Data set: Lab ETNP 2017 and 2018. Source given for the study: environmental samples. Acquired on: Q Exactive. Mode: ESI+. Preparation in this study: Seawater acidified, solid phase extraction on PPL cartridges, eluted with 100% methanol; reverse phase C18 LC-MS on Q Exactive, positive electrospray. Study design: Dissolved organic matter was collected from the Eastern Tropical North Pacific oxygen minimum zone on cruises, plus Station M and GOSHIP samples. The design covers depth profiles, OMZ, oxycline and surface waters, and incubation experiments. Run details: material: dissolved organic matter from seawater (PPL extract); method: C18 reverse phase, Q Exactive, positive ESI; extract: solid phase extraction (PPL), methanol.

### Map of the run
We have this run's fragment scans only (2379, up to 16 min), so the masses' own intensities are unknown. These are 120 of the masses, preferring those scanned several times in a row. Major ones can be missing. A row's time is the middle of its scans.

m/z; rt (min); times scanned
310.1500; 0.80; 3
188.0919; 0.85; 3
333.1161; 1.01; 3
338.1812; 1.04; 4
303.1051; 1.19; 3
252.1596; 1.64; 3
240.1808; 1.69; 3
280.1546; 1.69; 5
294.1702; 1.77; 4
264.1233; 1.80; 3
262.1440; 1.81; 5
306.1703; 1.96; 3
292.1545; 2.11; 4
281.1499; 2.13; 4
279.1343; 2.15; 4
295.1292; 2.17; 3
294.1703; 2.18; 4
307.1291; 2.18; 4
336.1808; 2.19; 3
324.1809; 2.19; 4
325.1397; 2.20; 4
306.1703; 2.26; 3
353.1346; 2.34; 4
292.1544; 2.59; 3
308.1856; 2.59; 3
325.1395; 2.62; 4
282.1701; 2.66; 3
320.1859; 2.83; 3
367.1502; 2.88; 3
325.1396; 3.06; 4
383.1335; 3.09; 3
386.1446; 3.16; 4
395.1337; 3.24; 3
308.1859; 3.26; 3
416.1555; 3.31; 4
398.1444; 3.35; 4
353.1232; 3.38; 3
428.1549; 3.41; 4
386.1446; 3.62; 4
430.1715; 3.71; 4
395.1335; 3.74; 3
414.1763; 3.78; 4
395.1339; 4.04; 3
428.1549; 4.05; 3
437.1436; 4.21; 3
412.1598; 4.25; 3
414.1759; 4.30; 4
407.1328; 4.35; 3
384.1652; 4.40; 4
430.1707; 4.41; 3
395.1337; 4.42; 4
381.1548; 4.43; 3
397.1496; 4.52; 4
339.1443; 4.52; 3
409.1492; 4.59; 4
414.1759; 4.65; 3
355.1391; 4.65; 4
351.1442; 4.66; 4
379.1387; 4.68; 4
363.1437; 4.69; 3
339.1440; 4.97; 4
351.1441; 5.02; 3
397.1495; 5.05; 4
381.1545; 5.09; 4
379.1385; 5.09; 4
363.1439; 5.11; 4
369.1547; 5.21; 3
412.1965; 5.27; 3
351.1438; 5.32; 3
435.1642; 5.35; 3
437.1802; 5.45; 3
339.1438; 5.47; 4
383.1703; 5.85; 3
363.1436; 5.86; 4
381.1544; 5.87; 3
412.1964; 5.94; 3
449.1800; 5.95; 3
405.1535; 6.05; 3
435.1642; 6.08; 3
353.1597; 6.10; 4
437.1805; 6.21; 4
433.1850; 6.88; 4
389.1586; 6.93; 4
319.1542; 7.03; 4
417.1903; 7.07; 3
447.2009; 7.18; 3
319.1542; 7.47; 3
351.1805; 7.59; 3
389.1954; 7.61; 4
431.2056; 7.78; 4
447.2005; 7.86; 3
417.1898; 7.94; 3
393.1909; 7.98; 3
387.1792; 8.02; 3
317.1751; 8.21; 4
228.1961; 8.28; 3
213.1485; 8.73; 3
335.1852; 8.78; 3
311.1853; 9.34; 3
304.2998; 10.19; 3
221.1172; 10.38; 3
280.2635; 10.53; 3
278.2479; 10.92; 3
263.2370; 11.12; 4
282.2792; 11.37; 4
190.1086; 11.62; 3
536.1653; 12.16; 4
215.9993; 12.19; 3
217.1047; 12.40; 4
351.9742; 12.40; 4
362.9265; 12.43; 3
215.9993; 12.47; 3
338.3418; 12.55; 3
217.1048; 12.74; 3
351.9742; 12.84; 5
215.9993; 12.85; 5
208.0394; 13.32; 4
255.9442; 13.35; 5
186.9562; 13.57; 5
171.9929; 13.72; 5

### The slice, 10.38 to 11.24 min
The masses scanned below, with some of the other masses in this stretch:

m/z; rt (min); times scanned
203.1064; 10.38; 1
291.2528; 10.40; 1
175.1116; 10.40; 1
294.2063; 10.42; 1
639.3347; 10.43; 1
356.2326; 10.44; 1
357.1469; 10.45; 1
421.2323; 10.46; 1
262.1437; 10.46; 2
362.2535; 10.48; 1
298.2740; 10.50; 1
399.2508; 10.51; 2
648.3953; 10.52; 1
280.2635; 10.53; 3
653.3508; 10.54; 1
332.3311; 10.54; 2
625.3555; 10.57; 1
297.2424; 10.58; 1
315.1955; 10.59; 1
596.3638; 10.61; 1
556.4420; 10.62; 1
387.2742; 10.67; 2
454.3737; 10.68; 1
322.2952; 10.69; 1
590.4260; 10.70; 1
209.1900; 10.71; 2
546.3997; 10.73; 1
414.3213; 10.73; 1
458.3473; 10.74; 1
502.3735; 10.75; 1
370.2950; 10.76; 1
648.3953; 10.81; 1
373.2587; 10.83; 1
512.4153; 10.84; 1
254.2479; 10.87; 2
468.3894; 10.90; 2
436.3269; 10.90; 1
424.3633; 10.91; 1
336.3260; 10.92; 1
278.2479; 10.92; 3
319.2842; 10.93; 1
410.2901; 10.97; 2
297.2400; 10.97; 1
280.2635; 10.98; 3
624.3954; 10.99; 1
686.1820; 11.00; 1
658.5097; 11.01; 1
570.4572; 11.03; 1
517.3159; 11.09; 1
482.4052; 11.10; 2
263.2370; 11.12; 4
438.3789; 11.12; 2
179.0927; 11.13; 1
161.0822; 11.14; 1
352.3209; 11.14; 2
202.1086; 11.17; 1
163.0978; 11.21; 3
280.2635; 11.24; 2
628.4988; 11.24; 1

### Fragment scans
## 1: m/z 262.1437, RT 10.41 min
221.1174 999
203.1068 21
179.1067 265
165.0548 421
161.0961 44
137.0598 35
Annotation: Composition C15H20NO3+; not identified further.
Peak formulas, by exact mass: m/z 161.0961 C11H13O+ (loss of C4H7NO2); m/z 165.0548 C9H9O3+ (loss of C6H11N); m/z 179.1067 C11H15O2+ (loss of C4H5NO); m/z 221.1174 C13H17O3+ (loss of C2H3N)

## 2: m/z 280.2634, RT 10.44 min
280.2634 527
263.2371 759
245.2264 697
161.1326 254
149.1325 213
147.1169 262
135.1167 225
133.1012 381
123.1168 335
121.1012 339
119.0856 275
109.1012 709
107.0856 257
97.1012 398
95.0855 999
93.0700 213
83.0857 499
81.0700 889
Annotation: Composition C18H34NO+; not identified further. Likely class: Fatty Acyls.
Peak formulas, by exact mass: m/z 81.0700 C6H9+ (loss of C12H25NO); m/z 83.0857 C6H11+ (loss of C12H23NO); m/z 93.0700 C7H9+ (loss of C11H25NO); m/z 95.0855 C7H11+ (loss of C11H23NO); m/z 97.1012 C7H13+ (loss of C11H21NO); m/z 107.0856 C8H11+ (loss of C10H23NO); m/z 109.1012 C8H13+ (loss of C10H21NO); m/z 119.0856 C9H11+; m/z 121.1012 C9H13+ (loss of C9H21NO); m/z 123.1168 C9H15+ (loss of C9H19NO); m/z 133.1012 C10H13+; m/z 135.1167 C10H15+ (loss of C8H19NO); m/z 147.1169 C11H15+; m/z 149.1325 C11H17+ (loss of C7H17NO); m/z 245.2264 C18H29+ (loss of H2O + NH3); m/z 263.2371 C18H31O+ (loss of NH3); m/z 280.2634 C18H34NO+ precursor

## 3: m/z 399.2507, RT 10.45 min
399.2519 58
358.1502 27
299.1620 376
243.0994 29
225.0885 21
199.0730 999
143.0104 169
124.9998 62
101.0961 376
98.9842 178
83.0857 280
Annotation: Neutral formula C18H39O7P ([M+H]+); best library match Tri(butoxyethyl)phosphate, SMILES O(CCOCCCC)P(=O)(OCCOCCCC)OCCOCCCC. (Organic phosphoric acids and derivatives).
Peak formulas, by exact mass: m/z 83.0857 C6H11+; m/z 98.9842 H4O4P+; m/z 101.0961 C6H13O+; m/z 124.9998 C2H6O4P+; m/z 143.0104 C2H8O5P+; m/z 199.0730 C6H16O5P+; m/z 225.0885 C8H18O5P+ (loss of C10H22O2); m/z 243.0994 C8H20O6P+ (loss of C10H20O); m/z 299.1620 C12H28O6P+ (loss of C6H12O); m/z 399.2519 C18H40O7P+ precursor

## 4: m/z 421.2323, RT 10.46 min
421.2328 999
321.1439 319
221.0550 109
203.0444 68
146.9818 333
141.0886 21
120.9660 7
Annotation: Elutes with scan 3, and the two masses fit one molecule, C18H39O7P, as [M+H]+ there and [M+Na]+ here. The ion is then C18H39NaO7P+.
Chance of each structure for C18H39O7P [M+Na]+: Tri(butoxyethyl)phosphate, CCCCOCCOP(=O)(OCCOCCCC)OCCOCCCC, p=0.17; not listed, p=0.83
Peak formulas, by exact mass: m/z 141.0886 C6H14NaO2+; m/z 146.9818 C2H5NaO4P+; m/z 203.0444 C6H13NaO4P+; m/z 221.0550 C6H15NaO5P+; m/z 321.1439 C12H27NaO6P+ (loss of C6H12O); m/z 421.2328 C18H39NaO7P+ precursor

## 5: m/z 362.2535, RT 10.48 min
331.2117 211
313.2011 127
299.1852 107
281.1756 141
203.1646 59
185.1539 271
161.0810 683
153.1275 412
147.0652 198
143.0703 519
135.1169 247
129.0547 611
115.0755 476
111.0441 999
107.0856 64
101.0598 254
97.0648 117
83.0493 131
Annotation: Likely formula C18H32O6 ([M+NH4]+, ion C18H36NO6+). Likely class: Fatty Acyls.
Peak formulas, by exact mass: m/z 83.0493 C5H7O+; m/z 97.0648 C6H9O+; m/z 101.0598 C5H9O2+; m/z 107.0856 C8H11+; m/z 111.0441 C6H7O2+; m/z 115.0755 C6H11O2+; m/z 129.0547 C6H9O3+; m/z 135.1169 C10H15+; m/z 143.0703 C7H11O3+; m/z 147.0652 C6H11O4+; m/z 153.1275 C10H17O+; m/z 161.0810 C7H13O4+; m/z 185.1539 C11H21O2+ (loss of C7H15NO4); m/z 203.1646 C11H23O3+ (loss of C7H13NO3); m/z 281.1756 C16H25O4+; m/z 299.1852 C16H27O5+; m/z 313.2011 C17H29O5+; m/z 331.2117 C17H31O6+ (loss of CH5N)

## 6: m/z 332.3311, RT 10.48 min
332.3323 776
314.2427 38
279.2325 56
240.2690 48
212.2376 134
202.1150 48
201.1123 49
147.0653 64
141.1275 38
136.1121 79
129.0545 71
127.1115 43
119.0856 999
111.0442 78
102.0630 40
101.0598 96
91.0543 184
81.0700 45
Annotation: Composition C23H42N+; not identified further.
Peak formulas, by exact mass: m/z 81.0700 C6H9+; m/z 91.0543 C7H7+; m/z 119.0856 C9H11+; m/z 136.1121 C9H14N+ (loss of C14H28); m/z 212.2376 C14H30N+ (loss of C9H12); m/z 240.2690 C16H34N+ (loss of C7H8); m/z 332.3323 C23H42N+ precursor

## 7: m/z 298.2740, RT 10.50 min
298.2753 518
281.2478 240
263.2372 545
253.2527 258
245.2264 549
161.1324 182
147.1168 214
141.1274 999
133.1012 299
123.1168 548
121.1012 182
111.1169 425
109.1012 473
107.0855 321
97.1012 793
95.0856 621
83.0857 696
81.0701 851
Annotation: Composition C18H36NO2+; not identified further. Likely class: Fatty Acyls.
Peak formulas, by exact mass: m/z 81.0701 C6H9+; m/z 83.0857 C6H11+; m/z 95.0856 C7H11+; m/z 97.1012 C7H13+; m/z 107.0855 C8H11+; m/z 109.1012 C8H13+ (loss of C10H23NO2); m/z 111.1169 C8H15+ (loss of C10H21NO2); m/z 121.1012 C9H13+; m/z 123.1168 C9H15+ (loss of C9H21NO2); m/z 133.1012 C10H13+; m/z 141.1274 C9H17O+ (loss of C9H19NO); m/z 147.1168 C11H15+; m/z 161.1324 C12H17+; m/z 245.2264 C18H29+ (loss of 2 H2O + NH3); m/z 253.2527 C17H33O+ (loss of CH3NO); m/z 263.2372 C18H31O+ (loss of H2O + NH3); m/z 281.2478 C18H33O2+ (loss of NH3); m/z 298.2753 C18H36NO2+ precursor

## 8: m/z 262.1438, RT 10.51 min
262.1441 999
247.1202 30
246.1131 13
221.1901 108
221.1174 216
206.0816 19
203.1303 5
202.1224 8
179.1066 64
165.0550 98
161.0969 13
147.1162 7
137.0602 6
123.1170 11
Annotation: Composition C15H20NO3+; not identified further.
Peak formulas, by exact mass: m/z 123.1170 C9H15+ (loss of C6H5NO3); m/z 161.0969 C11H13O+ (loss of C4H7NO2); m/z 165.0550 C9H9O3+ (loss of C6H11N); m/z 179.1066 C11H15O2+ (loss of C4H5NO); m/z 206.0816 C11H12NO3+ (loss of C4H8); m/z 221.1174 C13H17O3+ (loss of C2H3N); m/z 246.1131 C14H16NO3+ (loss of CH4); m/z 247.1202 C14H17NO3+•; m/z 262.1441 C15H20NO3+ precursor

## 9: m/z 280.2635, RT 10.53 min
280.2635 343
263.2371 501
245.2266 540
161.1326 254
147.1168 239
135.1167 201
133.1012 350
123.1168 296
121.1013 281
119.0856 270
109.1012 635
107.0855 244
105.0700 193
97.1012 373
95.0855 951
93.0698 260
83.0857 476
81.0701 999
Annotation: Composition C18H34NO+; not identified further.
Peak formulas, by exact mass: m/z 81.0701 C6H9+ (loss of C12H25NO); m/z 83.0857 C6H11+ (loss of C12H23NO); m/z 93.0698 C7H9+ (loss of C11H25NO); m/z 95.0855 C7H11+ (loss of C11H23NO); m/z 97.1012 C7H13+ (loss of C11H21NO); m/z 105.0700 C8H9+; m/z 107.0855 C8H11+ (loss of C10H23NO); m/z 109.1012 C8H13+ (loss of C10H21NO); m/z 119.0856 C9H11+; m/z 121.1013 C9H13+ (loss of C9H21NO); m/z 123.1168 C9H15+ (loss of C9H19NO); m/z 133.1012 C10H13+; m/z 135.1167 C10H15+ (loss of C8H19NO); m/z 147.1168 C11H15+; m/z 245.2266 C18H29+ (loss of H2O + NH3); m/z 263.2371 C18H31O+ (loss of NH3); m/z 280.2635 C18H34NO+ precursor

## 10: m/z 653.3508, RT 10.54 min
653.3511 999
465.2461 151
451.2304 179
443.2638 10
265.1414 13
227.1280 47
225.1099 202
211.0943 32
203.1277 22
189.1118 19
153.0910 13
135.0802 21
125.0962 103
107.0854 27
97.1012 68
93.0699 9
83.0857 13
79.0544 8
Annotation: Likely formula C32H54O12 ([M+Na]+, ion C32H54NaO12+).
Peak formulas, by exact mass: m/z 83.0857 C6H11+; m/z 93.0699 C7H9+; m/z 97.1012 C7H13+; m/z 107.0854 C8H11+; m/z 125.0962 C8H13O+; m/z 135.0802 C9H11O+; m/z 153.0910 C9H13O2+; m/z 189.1118 C9H17O4+; m/z 203.1277 C10H19O4+; m/z 211.0943 C9H16NaO4+; m/z 225.1099 C10H18NaO4+; m/z 227.1280 C12H19O4+; m/z 265.1414 C13H22NaO4+; m/z 443.2638 C23H39O8+; m/z 451.2304 C22H36NaO8+; m/z 465.2461 C23H38NaO8+ (loss of C9H16O4); m/z 653.3511 C32H54NaO12+ precursor

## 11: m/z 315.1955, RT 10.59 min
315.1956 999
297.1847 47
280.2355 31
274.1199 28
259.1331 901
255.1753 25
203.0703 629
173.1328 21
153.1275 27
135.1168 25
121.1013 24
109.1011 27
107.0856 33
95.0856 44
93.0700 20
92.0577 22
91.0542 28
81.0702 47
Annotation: Composition C20H27O3+; not identified further.
Peak formulas, by exact mass: m/z 81.0702 C6H9+; m/z 95.0856 C7H11+; m/z 203.0703 C12H11O3+ (loss of C8H16); m/z 259.1331 C16H19O3+ (loss of C4H8); m/z 297.1847 C20H25O2+ (loss of H2O); m/z 315.1956 C20H27O3+ precursor

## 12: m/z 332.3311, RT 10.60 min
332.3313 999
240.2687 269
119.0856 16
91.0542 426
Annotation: [M]+ of C23H42N: Benzyl-dimethyl-tetradecylammonium, CCCCCCCCCCCCCC[N+](C)(C)Cc1ccccc1, or an isomer much like it. Likely class: Benzene and substituted derivatives.
Peak formulas, by exact mass: m/z 91.0542 C7H7+; m/z 240.2687 C16H34N+ (loss of C7H8); m/z 332.3313 C23H42N+ precursor

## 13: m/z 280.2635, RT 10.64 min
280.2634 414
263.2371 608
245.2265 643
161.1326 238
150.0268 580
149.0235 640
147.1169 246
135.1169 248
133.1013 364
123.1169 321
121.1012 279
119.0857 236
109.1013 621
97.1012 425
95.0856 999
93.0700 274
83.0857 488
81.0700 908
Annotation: Composition C18H34NO+; not identified further. Likely class: Fatty Acyls.
Peak formulas, by exact mass: m/z 81.0700 C6H9+ (loss of C12H25NO); m/z 83.0857 C6H11+ (loss of C12H23NO); m/z 93.0700 C7H9+ (loss of C11H25NO); m/z 95.0856 C7H11+ (loss of C11H23NO); m/z 97.1012 C7H13+ (loss of C11H21NO); m/z 109.1013 C8H13+ (loss of C10H21NO); m/z 119.0857 C9H11+; m/z 121.1012 C9H13+ (loss of C9H21NO); m/z 123.1169 C9H15+ (loss of C9H19NO); m/z 133.1013 C10H13+; m/z 135.1169 C10H15+ (loss of C8H19NO); m/z 147.1169 C11H15+; m/z 245.2265 C18H29+ (loss of H2O + NH3); m/z 263.2371 C18H31O+ (loss of NH3); m/z 280.2634 C18H34NO+ precursor

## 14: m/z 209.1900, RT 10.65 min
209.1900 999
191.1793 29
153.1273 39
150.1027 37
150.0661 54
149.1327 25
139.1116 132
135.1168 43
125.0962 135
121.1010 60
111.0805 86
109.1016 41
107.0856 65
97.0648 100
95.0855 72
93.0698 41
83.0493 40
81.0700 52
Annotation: Composition C14H25O+; not identified further.
Peak formulas, by exact mass: m/z 81.0700 C6H9+ (loss of C8H16O); m/z 83.0493 C5H7O+ (loss of C9H18); m/z 93.0698 C7H9+ (loss of C7H16O); m/z 95.0855 C7H11+ (loss of C7H14O); m/z 97.0648 C6H9O+ (loss of C8H16); m/z 107.0856 C8H11+ (loss of C6H14O); m/z 109.1016 C8H13+ (loss of C6H12O); m/z 111.0805 C7H11O+ (loss of C7H14); m/z 121.1010 C9H13+ (loss of C5H12O); m/z 125.0962 C8H13O+ (loss of C6H12); m/z 135.1168 C10H15+ (loss of C4H10O); m/z 139.1116 C9H15O+ (loss of C5H10); m/z 149.1327 C11H17+ (loss of C3H8O); m/z 153.1273 C10H17O+ (loss of C4H8); m/z 191.1793 C14H23+ (loss of H2O); m/z 209.1900 C14H25O+ precursor

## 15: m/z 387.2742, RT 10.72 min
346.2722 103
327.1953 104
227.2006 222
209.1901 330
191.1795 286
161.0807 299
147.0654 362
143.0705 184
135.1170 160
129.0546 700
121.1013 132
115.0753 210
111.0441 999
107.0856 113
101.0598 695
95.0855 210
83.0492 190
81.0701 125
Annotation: Likely formula C21H38O6 ([M+H]+, ion C21H39O6+). Likely class: Fatty Acyls.
Peak formulas, by exact mass: m/z 81.0701 C6H9+; m/z 83.0492 C5H7O+; m/z 95.0855 C7H11+; m/z 101.0598 C5H9O2+; m/z 107.0856 C8H11+; m/z 111.0441 C6H7O2+; m/z 115.0753 C6H11O2+; m/z 121.1013 C9H13+; m/z 129.0546 C6H9O3+; m/z 135.1170 C10H15+; m/z 143.0705 C7H11O3+; m/z 147.0654 C6H11O4+; m/z 161.0807 C7H13O4+; m/z 191.1795 C14H23+ (loss of C7H16O6); m/z 209.1901 C14H25O+ (loss of C7H14O5); m/z 227.2006 C14H27O2+ (loss of C7H12O4)

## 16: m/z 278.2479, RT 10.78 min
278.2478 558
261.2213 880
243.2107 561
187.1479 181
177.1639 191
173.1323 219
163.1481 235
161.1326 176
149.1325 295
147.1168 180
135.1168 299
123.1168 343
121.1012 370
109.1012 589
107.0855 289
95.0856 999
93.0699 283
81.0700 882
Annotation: Composition C18H32NO+; not identified further.
Peak formulas, by exact mass: m/z 81.0700 C6H9+ (loss of C12H23NO); m/z 93.0699 C7H9+ (loss of C11H23NO); m/z 95.0856 C7H11+ (loss of C11H21NO); m/z 107.0855 C8H11+ (loss of C10H21NO); m/z 109.1012 C8H13+ (loss of C10H19NO); m/z 121.1012 C9H13+ (loss of C9H19NO); m/z 123.1168 C9H15+ (loss of C9H17NO); m/z 135.1168 C10H15+ (loss of C8H17NO); m/z 147.1168 C11H15+ (loss of C7H17NO); m/z 149.1325 C11H17+ (loss of C7H15NO); m/z 161.1326 C12H17+ (loss of C6H15NO); m/z 163.1481 C12H19+ (loss of C6H13NO); m/z 177.1639 C13H21+ (loss of C5H11NO); m/z 243.2107 C18H27+ (loss of H2O + NH3); m/z 261.2213 C18H29O+ (loss of NH3); m/z 278.2478 C18H32NO+ precursor

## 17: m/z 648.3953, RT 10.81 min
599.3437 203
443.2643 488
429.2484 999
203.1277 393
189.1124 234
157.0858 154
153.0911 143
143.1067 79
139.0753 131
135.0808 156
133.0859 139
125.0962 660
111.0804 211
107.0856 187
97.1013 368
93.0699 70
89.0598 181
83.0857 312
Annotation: Likely formula C32H54O12 ([M+NH4]+, ion C32H58NO12+).
Peak formulas, by exact mass: m/z 83.0857 C6H11+; m/z 89.0598 C4H9O2+; m/z 93.0699 C7H9+; m/z 97.1013 C7H13+; m/z 107.0856 C8H11+; m/z 111.0804 C7H11O+; m/z 125.0962 C8H13O+; m/z 133.0859 C6H13O3+; m/z 135.0808 C9H11O+; m/z 139.0753 C8H11O2+; m/z 143.1067 C8H15O2+; m/z 153.0911 C9H13O2+; m/z 157.0858 C8H13O3+; m/z 189.1124 C9H17O4+; m/z 203.1277 C10H19O4+; m/z 429.2484 C22H37O8+; m/z 443.2643 C23H39O8+; m/z 599.3437 C31H51O11+

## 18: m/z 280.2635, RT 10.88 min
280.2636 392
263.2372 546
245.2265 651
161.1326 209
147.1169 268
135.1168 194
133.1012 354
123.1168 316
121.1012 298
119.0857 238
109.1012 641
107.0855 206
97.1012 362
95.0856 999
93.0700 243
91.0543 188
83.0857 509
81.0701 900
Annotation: Composition C18H34NO+; not identified further.
Peak formulas, by exact mass: m/z 81.0701 C6H9+ (loss of C12H25NO); m/z 83.0857 C6H11+ (loss of C12H23NO); m/z 91.0543 C7H7+; m/z 93.0700 C7H9+ (loss of C11H25NO); m/z 95.0856 C7H11+ (loss of C11H23NO); m/z 97.1012 C7H13+ (loss of C11H21NO); m/z 107.0855 C8H11+ (loss of C10H23NO); m/z 109.1012 C8H13+ (loss of C10H21NO); m/z 119.0857 C9H11+; m/z 121.1012 C9H13+ (loss of C9H21NO); m/z 123.1168 C9H15+ (loss of C9H19NO); m/z 133.1012 C10H13+; m/z 135.1168 C10H15+ (loss of C8H19NO); m/z 147.1169 C11H15+; m/z 245.2265 C18H29+ (loss of H2O + NH3); m/z 263.2372 C18H31O+ (loss of NH3); m/z 280.2636 C18H34NO+ precursor

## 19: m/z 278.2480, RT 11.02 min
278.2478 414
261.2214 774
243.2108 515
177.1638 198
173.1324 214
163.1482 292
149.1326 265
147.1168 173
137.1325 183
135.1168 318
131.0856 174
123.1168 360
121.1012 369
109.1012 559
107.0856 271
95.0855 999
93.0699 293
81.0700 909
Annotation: Composition C18H32NO+; not identified further.
Peak formulas, by exact mass: m/z 81.0700 C6H9+ (loss of C12H23NO); m/z 93.0699 C7H9+ (loss of C11H23NO); m/z 95.0855 C7H11+ (loss of C11H21NO); m/z 107.0856 C8H11+ (loss of C10H21NO); m/z 109.1012 C8H13+ (loss of C10H19NO); m/z 121.1012 C9H13+ (loss of C9H19NO); m/z 123.1168 C9H15+ (loss of C9H17NO); m/z 131.0856 C10H11+; m/z 135.1168 C10H15+ (loss of C8H17NO); m/z 137.1325 C10H17+ (loss of C8H15NO); m/z 147.1168 C11H15+ (loss of C7H17NO); m/z 149.1326 C11H17+ (loss of C7H15NO); m/z 163.1482 C12H19+ (loss of C6H13NO); m/z 177.1638 C13H21+ (loss of C5H11NO); m/z 243.2108 C18H27+ (loss of H2O + NH3); m/z 261.2214 C18H29O+ (loss of NH3); m/z 278.2478 C18H32NO+ precursor

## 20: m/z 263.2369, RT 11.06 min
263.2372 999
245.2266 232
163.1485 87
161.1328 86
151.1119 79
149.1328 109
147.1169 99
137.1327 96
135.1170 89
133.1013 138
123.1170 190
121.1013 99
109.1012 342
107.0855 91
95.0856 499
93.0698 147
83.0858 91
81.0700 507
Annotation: Composition C18H31O+; not identified further.
Peak formulas, by exact mass: m/z 81.0700 C6H9+ (loss of C12H22O); m/z 83.0858 C6H11+ (loss of C12H20O); m/z 93.0698 C7H9+ (loss of C11H22O); m/z 95.0856 C7H11+ (loss of C11H20O); m/z 107.0855 C8H11+ (loss of C10H20O); m/z 109.1012 C8H13+ (loss of C10H18O); m/z 121.1013 C9H13+ (loss of C9H18O); m/z 123.1170 C9H15+ (loss of C9H16O); m/z 133.1013 C10H13+ (loss of C8H18O); m/z 135.1170 C10H15+ (loss of C8H16O); m/z 137.1327 C10H17+ (loss of C8H14O); m/z 147.1169 C11H15+ (loss of C7H16O); m/z 149.1328 C11H17+ (loss of C7H14O); m/z 151.1119 C10H15O+ (loss of C8H16); m/z 161.1328 C12H17+ (loss of C6H14O); m/z 163.1485 C12H19+ (loss of C6H12O); m/z 245.2266 C18H29+ (loss of H2O); m/z 263.2372 C18H31O+ precursor

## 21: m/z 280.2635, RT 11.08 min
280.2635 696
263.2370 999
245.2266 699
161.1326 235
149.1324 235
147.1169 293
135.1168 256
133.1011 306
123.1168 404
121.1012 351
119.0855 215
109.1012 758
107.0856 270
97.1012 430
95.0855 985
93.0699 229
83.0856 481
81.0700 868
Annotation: Composition C18H34NO+; not identified further.
Peak formulas, by exact mass: m/z 81.0700 C6H9+ (loss of C12H25NO); m/z 83.0856 C6H11+ (loss of C12H23NO); m/z 93.0699 C7H9+ (loss of C11H25NO); m/z 95.0855 C7H11+ (loss of C11H23NO); m/z 97.1012 C7H13+ (loss of C11H21NO); m/z 107.0856 C8H11+ (loss of C10H23NO); m/z 109.1012 C8H13+ (loss of C10H21NO); m/z 119.0855 C9H11+; m/z 121.1012 C9H13+ (loss of C9H21NO); m/z 123.1168 C9H15+ (loss of C9H19NO); m/z 133.1011 C10H13+; m/z 135.1168 C10H15+ (loss of C8H19NO); m/z 147.1169 C11H15+; m/z 149.1324 C11H17+ (loss of C7H17NO); m/z 245.2266 C18H29+ (loss of H2O + NH3); m/z 263.2370 C18H31O+ (loss of NH3); m/z 280.2635 C18H34NO+ precursor

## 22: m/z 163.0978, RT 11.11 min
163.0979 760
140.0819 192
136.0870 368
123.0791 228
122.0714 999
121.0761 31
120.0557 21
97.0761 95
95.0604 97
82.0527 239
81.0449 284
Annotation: Composition C8H11N4+; not identified further.
Peak formulas, by exact mass: m/z 81.0449 C4H5N2+ (loss of C4H6N2); m/z 95.0604 C5H7N2+ (loss of C3H4N2); m/z 97.0761 C5H9N2+ (loss of C3H2N2); m/z 122.0714 C6H8N3+ (loss of C2H3N); m/z 123.0791 C6H9N3+•; m/z 136.0870 C7H10N3+ (loss of HCN); m/z 163.0979 C8H11N4+ precursor

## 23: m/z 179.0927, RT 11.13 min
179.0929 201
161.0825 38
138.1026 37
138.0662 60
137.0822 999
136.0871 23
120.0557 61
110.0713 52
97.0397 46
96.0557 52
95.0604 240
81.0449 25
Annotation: Composition C8H11N4O+; not identified further.
Peak formulas, by exact mass: m/z 95.0604 C5H7N2+ (loss of C3H4N2O); m/z 96.0557 C4H6N3+ (loss of C4H5NO); m/z 97.0397 C4H5N2O+ (loss of C4H6N2); m/z 110.0713 C5H8N3+ (loss of C3H3NO); m/z 120.0557 C6H6N3+ (loss of C2H5NO); m/z 137.0822 C6H9N4+ (loss of C2H2O); m/z 138.0662 C6H8N3O+ (loss of C2H3N); m/z 179.0929 C8H11N4O+ precursor

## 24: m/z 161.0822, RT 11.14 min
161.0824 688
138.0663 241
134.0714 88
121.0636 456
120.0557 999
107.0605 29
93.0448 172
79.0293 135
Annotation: Composition C8H9N4+; not identified further.
Peak formulas, by exact mass: m/z 79.0293 C4H3N2+ (loss of C4H6N2); m/z 93.0448 C5H5N2+ (loss of C3H4N2); m/z 120.0557 C6H6N3+ (loss of C2H3N); m/z 121.0636 C6H7N3+•; m/z 134.0714 C7H8N3+ (loss of HCN); m/z 161.0824 C8H9N4+ precursor

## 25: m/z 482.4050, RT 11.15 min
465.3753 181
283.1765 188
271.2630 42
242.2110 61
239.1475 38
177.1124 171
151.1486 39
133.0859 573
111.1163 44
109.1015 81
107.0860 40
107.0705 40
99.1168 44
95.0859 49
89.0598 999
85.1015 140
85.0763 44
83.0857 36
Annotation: Likely formula C25H52O7 ([M+NH4]+, ion C25H56NO7+). Likely class: Organooxygen compounds.
Peak formulas, by exact mass: m/z 85.1015 C6H13+; m/z 95.0859 C7H11+; m/z 99.1168 C7H15+; m/z 107.0705 C4H11O3+; m/z 107.0860 C8H11+; m/z 109.1015 C8H13+; m/z 111.1163 C8H15+; m/z 242.2110 C14H28NO2+

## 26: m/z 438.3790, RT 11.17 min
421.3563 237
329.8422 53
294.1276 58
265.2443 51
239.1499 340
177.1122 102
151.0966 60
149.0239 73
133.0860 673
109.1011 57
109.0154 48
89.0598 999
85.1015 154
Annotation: Likely formula C23H48O6 ([M+NH4]+, ion C23H52NO6+). Likely class: Organooxygen compounds.
Peak formulas, by exact mass: m/z 85.1015 C6H13+; m/z 109.1011 C8H13+; m/z 151.0966 C6H15O4+; m/z 239.1499 C10H23O6+ (loss of C13H29N)

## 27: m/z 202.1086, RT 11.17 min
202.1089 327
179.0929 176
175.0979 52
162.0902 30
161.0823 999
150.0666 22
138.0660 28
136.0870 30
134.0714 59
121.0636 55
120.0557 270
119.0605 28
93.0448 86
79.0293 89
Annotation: Composition C10H12N5+; not identified further.
Peak formulas, by exact mass: m/z 79.0293 C4H3N2+ (loss of C6H9N3); m/z 93.0448 C5H5N2+ (loss of C5H7N3); m/z 120.0557 C6H6N3+ (loss of C4H6N2); m/z 134.0714 C7H8N3+ (loss of C3H4N2); m/z 161.0823 C8H9N4+ (loss of C2H3N); m/z 175.0979 C9H11N4+ (loss of HCN); m/z 202.1089 C10H12N5+ precursor

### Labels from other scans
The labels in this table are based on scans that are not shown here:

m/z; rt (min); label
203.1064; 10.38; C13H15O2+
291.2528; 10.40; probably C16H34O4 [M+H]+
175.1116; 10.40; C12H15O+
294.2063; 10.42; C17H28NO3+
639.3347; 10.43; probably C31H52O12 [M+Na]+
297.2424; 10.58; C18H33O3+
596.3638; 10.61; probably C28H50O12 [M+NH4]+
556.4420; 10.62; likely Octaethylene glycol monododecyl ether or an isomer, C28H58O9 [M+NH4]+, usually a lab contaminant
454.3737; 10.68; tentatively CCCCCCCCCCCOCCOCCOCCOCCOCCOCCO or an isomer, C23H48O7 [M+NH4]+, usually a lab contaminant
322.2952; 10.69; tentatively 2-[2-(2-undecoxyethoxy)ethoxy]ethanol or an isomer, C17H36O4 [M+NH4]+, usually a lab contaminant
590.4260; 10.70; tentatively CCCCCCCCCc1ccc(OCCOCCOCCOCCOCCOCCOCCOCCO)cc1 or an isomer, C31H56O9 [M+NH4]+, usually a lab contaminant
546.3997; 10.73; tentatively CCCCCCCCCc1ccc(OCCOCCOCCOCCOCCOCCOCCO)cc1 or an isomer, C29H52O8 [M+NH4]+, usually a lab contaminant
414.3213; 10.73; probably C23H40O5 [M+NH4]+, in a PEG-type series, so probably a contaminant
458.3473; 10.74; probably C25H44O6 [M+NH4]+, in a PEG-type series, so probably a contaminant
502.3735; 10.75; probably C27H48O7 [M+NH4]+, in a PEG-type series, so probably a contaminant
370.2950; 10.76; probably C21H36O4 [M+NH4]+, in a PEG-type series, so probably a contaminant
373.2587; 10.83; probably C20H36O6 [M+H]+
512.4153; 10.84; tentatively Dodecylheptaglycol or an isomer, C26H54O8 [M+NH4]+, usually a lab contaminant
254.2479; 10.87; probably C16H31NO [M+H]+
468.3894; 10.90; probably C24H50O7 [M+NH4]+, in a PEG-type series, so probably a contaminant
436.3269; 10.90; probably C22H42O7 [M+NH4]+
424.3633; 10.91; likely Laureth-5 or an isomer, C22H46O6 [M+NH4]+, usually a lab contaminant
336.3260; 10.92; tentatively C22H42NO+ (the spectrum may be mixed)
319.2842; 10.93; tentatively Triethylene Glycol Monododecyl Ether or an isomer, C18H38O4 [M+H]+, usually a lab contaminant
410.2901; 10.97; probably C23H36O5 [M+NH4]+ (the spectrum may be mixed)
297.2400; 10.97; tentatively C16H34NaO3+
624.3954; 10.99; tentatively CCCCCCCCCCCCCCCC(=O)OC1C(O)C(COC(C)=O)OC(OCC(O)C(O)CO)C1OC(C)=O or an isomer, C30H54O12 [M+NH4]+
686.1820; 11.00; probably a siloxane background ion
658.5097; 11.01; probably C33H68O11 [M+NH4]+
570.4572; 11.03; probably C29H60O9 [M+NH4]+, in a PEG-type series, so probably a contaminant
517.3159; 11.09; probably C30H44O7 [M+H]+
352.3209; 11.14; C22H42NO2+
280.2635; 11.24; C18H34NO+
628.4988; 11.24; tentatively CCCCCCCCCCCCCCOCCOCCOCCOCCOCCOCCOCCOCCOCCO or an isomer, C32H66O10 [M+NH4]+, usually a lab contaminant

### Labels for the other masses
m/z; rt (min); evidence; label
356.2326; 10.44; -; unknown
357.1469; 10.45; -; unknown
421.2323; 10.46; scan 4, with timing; probably [M+Na]+ of the molecule that gives 399.2508 (putatively Tri(butoxyethyl)phosphate), usually a lab contaminant
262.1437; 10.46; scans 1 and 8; C15H20NO3+
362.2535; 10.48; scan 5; probably C18H32O6 [M+NH4]+
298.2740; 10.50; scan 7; C18H36NO2+
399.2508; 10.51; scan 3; putatively Tri(butoxyethyl)phosphate, C18H39O7P [M+H]+, usually a lab contaminant
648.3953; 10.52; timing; probably [M+NH4]+ of the molecule that gives 653.3508 (C32H54O12)
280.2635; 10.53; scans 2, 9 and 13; C18H34NO+
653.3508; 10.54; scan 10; probably C32H54O12 [M+Na]+
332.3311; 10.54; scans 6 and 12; Benzyl-dimethyl-tetradecylammonium or an isomer, C23H42N [M]+, usually a lab contaminant
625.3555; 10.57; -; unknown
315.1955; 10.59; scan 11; C20H27O3+
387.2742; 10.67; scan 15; probably C21H38O6 [M+H]+
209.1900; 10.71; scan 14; C14H25O+
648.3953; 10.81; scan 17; probably C32H54O12 [M+NH4]+
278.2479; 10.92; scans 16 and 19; C18H32NO+
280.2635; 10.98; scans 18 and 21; C18H34NO+
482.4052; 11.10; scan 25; probably C25H52O7 [M+NH4]+, in a PEG-type series, so probably a contaminant
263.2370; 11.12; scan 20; C18H31O+
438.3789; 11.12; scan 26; probably C23H48O6 [M+NH4]+, in a PEG-type series, so probably a contaminant
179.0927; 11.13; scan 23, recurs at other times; C8H11N4O+ (perhaps background, or a peak's tail)
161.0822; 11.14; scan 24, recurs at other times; C8H9N4+ (perhaps background, or a peak's tail)
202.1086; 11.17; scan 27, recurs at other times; C10H12N5+ (perhaps background, or a peak's tail)
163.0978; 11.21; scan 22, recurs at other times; C8H11N4+ (perhaps background, or a peak's tail)

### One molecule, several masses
- At 10.51 min, 2 masses probably come from one molecule, putatively Tri(butoxyethyl)phosphate (C18H39O7P), usually a lab contaminant: 399.2508 [M+H]+ and 421.2323 [M+Na]+.
- At 10.54 min, 2 masses probably come from one molecule, C32H54O12: 653.3508 [M+Na]+ and 648.3953 [M+NH4]+.